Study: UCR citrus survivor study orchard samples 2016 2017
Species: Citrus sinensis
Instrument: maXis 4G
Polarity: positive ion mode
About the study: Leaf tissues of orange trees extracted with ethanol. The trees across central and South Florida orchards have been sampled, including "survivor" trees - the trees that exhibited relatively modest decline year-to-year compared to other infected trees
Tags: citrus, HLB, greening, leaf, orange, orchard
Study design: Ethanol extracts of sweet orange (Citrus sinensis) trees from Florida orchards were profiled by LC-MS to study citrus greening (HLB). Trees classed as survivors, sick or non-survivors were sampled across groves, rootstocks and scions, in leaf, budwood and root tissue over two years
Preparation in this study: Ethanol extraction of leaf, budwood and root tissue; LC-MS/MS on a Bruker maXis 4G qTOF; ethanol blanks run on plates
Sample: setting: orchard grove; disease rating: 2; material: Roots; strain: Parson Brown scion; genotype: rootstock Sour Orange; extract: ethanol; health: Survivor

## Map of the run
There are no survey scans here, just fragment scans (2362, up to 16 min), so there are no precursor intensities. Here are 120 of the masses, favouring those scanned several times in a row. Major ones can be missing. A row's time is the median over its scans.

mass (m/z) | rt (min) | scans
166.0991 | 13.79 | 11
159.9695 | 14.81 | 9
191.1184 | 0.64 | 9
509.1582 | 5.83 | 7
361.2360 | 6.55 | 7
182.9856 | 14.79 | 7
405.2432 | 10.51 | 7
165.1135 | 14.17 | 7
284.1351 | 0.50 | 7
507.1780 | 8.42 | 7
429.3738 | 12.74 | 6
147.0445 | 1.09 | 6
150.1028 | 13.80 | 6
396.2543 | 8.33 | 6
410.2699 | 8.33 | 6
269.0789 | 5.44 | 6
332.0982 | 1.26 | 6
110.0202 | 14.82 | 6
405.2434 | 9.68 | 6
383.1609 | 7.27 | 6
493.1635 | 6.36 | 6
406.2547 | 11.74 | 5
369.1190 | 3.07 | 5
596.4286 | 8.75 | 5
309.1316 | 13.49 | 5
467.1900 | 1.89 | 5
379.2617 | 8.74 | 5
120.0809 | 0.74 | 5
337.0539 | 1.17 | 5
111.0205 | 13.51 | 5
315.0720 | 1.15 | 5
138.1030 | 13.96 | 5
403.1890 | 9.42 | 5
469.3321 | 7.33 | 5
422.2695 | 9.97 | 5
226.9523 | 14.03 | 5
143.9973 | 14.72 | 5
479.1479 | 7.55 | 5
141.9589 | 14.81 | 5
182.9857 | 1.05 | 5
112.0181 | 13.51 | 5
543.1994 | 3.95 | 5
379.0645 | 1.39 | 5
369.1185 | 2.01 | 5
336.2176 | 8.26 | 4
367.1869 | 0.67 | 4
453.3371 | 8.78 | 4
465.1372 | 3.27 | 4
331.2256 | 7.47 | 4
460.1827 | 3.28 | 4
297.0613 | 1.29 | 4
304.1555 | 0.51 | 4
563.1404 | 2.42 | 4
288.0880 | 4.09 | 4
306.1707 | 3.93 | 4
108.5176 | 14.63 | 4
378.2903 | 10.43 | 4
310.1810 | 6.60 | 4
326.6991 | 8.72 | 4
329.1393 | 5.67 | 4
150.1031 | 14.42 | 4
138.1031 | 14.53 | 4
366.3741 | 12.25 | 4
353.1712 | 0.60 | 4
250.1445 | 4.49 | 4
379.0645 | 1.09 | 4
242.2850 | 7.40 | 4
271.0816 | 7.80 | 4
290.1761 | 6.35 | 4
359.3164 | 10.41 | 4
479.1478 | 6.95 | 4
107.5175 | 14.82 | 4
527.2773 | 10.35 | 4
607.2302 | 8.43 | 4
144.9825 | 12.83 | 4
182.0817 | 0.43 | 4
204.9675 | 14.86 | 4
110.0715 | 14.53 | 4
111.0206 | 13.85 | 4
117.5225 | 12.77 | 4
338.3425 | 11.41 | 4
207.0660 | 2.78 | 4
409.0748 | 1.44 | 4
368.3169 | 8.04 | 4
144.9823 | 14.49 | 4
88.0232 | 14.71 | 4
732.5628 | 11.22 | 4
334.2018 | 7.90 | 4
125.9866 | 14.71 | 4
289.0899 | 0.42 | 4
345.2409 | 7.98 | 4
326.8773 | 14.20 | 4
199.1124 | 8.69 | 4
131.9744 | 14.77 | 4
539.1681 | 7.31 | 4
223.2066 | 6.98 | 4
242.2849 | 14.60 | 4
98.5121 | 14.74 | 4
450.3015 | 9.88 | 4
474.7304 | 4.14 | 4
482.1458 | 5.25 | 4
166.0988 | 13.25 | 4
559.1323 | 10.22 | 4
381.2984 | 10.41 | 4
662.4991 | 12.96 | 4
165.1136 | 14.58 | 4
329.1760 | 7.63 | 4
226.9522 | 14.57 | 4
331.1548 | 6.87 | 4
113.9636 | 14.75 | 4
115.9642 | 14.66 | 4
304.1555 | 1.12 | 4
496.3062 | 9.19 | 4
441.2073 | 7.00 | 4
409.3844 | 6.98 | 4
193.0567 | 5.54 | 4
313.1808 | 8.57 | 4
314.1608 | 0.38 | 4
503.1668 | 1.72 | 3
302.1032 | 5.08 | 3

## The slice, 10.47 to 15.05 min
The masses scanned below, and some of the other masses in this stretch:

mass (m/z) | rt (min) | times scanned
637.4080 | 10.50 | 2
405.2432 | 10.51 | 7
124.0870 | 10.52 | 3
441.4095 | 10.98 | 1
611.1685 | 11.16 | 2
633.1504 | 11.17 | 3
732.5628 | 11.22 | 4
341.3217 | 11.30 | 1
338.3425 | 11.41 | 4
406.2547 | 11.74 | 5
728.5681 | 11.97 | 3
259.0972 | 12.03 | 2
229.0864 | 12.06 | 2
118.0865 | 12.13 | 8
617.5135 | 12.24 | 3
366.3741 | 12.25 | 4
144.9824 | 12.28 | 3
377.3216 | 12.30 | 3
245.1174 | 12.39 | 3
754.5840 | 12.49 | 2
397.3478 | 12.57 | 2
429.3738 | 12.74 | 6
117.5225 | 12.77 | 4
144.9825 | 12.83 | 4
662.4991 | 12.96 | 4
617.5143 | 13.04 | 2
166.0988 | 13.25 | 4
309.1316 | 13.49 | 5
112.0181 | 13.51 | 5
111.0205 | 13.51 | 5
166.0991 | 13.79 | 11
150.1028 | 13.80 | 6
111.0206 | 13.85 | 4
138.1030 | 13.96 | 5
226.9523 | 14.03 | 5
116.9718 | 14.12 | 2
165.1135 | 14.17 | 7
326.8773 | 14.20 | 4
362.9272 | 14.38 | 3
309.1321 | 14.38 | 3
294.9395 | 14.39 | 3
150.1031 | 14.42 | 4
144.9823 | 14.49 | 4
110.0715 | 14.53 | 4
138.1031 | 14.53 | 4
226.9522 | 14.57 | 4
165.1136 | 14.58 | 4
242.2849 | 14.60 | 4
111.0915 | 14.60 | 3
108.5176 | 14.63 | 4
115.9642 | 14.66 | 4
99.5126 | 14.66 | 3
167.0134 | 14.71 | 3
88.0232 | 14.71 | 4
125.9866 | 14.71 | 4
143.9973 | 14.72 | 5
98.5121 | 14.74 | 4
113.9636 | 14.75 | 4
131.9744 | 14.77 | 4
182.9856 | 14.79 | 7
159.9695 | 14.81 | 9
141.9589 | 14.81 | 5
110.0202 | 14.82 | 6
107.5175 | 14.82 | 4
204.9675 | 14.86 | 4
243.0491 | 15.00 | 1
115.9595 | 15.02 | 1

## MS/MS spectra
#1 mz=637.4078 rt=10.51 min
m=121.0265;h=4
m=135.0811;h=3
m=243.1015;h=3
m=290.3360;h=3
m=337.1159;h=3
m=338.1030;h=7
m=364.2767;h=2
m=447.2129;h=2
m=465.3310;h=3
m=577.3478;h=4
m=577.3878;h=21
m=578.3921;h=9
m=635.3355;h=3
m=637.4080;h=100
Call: Ion formula probably C37H58NaO7+. This scan alone may not settle the call. Estimated probability 0.74.
Peak formulas, by exact mass:
- 637.4080: C37H58NaO7+ precursor
- 577.3878: C35H54NaO5+ loss of C2H4O2
- 364.2767: C26H36O+•
- 243.1015: C15H15O3+
- 135.0811: C9H11O+
- 121.0265: C5H6NaO2+

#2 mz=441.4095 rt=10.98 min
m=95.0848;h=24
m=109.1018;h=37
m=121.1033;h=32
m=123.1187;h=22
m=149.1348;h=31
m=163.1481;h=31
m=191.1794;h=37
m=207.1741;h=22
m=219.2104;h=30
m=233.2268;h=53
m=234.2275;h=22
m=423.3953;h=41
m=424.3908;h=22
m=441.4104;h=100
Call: Ion formula probably C31H53O+.

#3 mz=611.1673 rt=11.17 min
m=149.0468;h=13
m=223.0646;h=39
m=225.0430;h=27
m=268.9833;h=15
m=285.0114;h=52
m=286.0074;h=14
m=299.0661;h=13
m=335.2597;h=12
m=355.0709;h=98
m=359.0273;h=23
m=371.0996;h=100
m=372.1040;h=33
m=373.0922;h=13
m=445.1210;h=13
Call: Reads as siloxane background ion. This scan alone may not settle the call. Estimated probability 0.93.

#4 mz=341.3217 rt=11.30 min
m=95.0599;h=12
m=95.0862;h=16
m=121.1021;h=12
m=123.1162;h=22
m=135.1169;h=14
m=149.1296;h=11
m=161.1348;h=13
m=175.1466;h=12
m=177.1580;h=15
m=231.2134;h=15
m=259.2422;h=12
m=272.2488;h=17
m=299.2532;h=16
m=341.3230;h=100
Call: Small ions: 135.1169 C10H15+, 95.0862 C7H11+. No formula scored well. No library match.

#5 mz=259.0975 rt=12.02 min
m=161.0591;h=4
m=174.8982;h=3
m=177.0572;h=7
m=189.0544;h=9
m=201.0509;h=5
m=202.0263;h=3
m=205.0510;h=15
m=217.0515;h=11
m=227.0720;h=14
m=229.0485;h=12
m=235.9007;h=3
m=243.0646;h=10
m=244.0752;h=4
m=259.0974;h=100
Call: Composition C15H15O4+; not identified further.

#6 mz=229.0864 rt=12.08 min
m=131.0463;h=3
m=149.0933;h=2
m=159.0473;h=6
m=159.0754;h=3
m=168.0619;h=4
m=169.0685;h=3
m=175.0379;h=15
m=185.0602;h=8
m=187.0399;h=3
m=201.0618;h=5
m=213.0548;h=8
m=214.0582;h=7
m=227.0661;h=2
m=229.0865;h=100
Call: Composition C14H13O3+; not identified further. This scan alone may not settle the call.

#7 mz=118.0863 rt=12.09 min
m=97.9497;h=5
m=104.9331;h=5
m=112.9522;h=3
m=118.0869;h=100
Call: Composition C5H12NO2+; not identified further. This scan alone may not settle the call.

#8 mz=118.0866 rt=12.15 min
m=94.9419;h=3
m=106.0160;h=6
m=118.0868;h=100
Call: Ion formula probably C5H12NO2+. This scan alone may not settle the call.

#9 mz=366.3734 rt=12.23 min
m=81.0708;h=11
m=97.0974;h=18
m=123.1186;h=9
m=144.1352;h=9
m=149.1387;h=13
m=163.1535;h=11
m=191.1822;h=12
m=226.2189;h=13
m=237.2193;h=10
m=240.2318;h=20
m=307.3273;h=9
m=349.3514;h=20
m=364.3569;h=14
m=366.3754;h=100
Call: Ion formula probably C24H48NO+. This scan alone may not settle the call.

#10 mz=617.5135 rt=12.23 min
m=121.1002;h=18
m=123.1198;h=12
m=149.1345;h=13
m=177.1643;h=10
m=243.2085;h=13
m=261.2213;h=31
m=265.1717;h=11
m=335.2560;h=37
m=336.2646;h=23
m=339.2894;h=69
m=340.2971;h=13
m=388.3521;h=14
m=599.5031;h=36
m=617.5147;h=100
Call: Likely formula C37H70O5 ([M+Na]+, ion C37H70NaO5+). Estimated probability 0.75.
Peak formulas, by exact mass:
- 617.5147: C37H70NaO5+ precursor
- 599.5031: C37H68NaO4+ loss of H2O
- 339.2894: C21H39O3+
- 335.2560: C19H36NaO3+
- 261.2213: C18H29O+
- 177.1643: C13H21+

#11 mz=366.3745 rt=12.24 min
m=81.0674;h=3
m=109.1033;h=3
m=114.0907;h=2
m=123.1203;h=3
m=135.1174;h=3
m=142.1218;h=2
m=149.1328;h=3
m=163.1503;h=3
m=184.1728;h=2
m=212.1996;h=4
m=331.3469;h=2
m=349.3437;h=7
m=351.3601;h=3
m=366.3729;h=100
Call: Ion formula probably C24H48NO+.

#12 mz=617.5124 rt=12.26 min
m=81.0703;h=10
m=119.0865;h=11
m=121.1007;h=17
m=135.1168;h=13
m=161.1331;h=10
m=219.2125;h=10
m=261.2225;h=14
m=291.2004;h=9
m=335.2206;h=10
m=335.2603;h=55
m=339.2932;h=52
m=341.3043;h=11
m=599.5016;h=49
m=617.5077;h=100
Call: Precursor loses H2O to 599.5016. Small ions: 161.1331 C12H17+, 135.1168 C10H15+, 81.0703 C6H9+. No formula scored well. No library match.

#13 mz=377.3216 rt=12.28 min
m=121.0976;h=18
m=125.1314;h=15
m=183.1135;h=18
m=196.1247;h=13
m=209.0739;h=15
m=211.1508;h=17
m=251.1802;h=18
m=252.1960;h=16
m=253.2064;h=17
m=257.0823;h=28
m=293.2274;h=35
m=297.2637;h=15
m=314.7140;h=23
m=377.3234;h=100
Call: Small ions: 121.0976 C4H13N2O2+. No formula scored well. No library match.

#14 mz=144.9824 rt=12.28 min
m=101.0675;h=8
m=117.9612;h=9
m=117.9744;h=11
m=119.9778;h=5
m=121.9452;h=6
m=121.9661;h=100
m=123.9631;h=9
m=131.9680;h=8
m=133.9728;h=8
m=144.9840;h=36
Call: Reads as inorganic or metal-containing ion. Estimated probability 0.80.

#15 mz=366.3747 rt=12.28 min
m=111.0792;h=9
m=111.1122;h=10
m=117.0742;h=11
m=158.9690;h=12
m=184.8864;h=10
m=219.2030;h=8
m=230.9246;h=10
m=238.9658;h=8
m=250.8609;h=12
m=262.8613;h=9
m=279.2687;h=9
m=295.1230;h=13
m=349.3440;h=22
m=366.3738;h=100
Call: Ion formula probably C24H48NO+. This scan alone may not settle the call.

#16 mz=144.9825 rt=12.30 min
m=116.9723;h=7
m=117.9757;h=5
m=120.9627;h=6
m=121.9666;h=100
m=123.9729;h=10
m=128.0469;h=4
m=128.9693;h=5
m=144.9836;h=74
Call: Reads as inorganic or metal-containing ion. Estimated probability 0.65.

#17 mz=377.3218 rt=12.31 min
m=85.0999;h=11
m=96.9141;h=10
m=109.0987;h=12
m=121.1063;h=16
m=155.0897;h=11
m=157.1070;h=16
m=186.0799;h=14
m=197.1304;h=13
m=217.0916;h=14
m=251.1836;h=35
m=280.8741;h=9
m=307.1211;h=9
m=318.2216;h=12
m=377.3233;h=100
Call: Ion formula probably C28H41+. This scan alone may not settle the call. Much of the strong signal is not assigned to this ion.

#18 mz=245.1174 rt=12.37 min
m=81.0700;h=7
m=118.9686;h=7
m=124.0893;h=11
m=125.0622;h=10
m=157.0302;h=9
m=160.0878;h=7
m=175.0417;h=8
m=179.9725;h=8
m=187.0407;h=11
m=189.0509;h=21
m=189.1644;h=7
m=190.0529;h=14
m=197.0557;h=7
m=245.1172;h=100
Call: Ion formula probably C15H17O3+. This scan alone may not settle the call.

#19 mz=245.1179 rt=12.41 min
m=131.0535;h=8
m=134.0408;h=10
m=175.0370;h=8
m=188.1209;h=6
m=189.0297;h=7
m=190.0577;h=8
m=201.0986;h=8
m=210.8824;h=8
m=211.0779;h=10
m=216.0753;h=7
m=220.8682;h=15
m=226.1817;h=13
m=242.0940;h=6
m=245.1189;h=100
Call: Ion formula probably C15H17O3+. This scan alone may not settle the call.

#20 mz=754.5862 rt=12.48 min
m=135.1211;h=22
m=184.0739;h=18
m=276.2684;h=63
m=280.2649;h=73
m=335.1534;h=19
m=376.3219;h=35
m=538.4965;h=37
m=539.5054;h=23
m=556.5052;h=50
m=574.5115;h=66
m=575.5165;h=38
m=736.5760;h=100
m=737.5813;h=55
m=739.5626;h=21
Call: Ion formula probably C43H80NO9+.

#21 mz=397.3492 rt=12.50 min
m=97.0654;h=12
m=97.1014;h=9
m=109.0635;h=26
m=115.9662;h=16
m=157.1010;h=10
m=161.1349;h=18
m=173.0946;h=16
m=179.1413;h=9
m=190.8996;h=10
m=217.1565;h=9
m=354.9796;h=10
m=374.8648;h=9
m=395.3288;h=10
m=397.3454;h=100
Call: Small ions: 157.1010 C12H13+, 97.1014 C7H13+, 97.0654 C6H9O+. No formula scored well. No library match.

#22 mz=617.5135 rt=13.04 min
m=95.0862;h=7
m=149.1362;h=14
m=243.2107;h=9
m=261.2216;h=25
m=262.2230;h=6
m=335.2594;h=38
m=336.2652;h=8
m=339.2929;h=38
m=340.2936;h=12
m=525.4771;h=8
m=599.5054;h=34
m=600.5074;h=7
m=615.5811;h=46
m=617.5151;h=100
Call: Ion formula probably C37H70NaO5+.

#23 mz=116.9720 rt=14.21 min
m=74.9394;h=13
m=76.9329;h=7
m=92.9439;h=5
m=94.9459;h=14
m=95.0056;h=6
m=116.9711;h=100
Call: Reads as inorganic or metal-containing ion. Estimated probability 0.80.

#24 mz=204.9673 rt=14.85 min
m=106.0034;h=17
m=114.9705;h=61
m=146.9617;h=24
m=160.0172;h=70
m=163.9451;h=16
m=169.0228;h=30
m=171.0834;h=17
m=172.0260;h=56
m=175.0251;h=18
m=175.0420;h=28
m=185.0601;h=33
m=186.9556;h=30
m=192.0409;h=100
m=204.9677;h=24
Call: Precursor loses H2O to 186.9556. No formula scored well. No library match.

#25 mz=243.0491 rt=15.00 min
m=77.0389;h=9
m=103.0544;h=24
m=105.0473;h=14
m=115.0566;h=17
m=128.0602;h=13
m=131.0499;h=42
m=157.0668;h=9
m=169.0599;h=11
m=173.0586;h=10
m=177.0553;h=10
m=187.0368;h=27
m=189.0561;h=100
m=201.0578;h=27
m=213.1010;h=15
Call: Small ions: 103.0544 C8H7+, 77.0389 C6H5+. No formula scored well. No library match.

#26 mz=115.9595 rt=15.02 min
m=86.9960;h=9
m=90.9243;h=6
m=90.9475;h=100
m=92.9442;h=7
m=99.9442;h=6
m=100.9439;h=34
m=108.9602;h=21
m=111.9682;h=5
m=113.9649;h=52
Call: Reads as inorganic or metal-containing ion. Estimated probability 0.80.

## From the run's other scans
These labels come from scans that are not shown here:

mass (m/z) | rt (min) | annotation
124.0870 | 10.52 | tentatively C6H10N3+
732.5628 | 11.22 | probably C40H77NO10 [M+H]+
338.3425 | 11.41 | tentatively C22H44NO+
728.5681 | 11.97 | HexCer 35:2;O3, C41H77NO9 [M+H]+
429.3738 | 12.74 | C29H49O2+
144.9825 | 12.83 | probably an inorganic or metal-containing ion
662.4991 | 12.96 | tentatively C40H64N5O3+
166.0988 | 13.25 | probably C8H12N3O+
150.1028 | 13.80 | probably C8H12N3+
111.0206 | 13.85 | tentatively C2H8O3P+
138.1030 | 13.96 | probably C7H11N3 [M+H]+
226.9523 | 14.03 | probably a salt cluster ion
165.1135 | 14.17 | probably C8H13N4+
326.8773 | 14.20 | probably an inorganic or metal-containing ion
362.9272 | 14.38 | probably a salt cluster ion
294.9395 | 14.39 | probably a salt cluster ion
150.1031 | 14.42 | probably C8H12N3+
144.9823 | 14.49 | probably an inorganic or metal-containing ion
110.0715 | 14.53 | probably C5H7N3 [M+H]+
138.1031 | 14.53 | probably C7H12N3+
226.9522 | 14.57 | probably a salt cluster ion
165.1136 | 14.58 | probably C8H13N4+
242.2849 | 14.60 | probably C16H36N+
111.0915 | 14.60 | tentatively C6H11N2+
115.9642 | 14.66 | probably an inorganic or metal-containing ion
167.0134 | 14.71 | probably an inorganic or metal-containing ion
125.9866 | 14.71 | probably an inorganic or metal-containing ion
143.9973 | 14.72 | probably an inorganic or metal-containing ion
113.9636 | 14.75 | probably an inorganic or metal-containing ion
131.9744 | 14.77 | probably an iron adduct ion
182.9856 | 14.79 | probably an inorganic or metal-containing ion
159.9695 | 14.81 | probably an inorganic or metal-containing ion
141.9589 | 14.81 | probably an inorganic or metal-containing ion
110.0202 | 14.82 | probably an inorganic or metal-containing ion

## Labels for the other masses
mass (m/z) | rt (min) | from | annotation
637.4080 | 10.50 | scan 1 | tentatively C37H58NaO7+
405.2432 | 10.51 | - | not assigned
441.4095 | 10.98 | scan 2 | tentatively C31H53O+
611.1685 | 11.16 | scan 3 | probably a siloxane background ion
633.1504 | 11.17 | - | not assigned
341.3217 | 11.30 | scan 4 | not assigned
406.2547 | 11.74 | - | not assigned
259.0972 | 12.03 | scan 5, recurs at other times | probably C15H15O4+ (perhaps background, or a peak's tail)
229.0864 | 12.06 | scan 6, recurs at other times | probably C14H13O3+ (perhaps background, or a peak's tail)
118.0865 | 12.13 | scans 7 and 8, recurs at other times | probably C5H12NO2+ (perhaps background, or a peak's tail)
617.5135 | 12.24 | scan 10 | probably C37H70O5 [M+Na]+
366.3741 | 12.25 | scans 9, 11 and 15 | tentatively C24H48NO+
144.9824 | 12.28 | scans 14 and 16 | probably an inorganic or metal-containing ion
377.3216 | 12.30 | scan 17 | tentatively C28H41+ (the spectrum may be mixed)
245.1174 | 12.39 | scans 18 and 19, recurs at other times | tentatively C15H17O3+ (perhaps background, or a peak's tail)
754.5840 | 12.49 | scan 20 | tentatively C43H80NO9+
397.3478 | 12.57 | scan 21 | not assigned
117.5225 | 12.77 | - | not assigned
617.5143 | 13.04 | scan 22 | tentatively C37H70NaO5+
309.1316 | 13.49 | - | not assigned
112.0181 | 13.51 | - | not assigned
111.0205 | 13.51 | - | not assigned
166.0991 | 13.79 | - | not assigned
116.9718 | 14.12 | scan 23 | probably an inorganic or metal-containing ion
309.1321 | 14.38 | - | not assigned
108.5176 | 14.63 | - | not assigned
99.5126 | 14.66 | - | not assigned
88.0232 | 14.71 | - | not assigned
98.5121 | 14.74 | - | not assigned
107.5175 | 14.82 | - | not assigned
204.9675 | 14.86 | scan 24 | not assigned
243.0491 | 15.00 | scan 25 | not assigned
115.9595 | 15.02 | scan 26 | probably an inorganic or metal-containing ion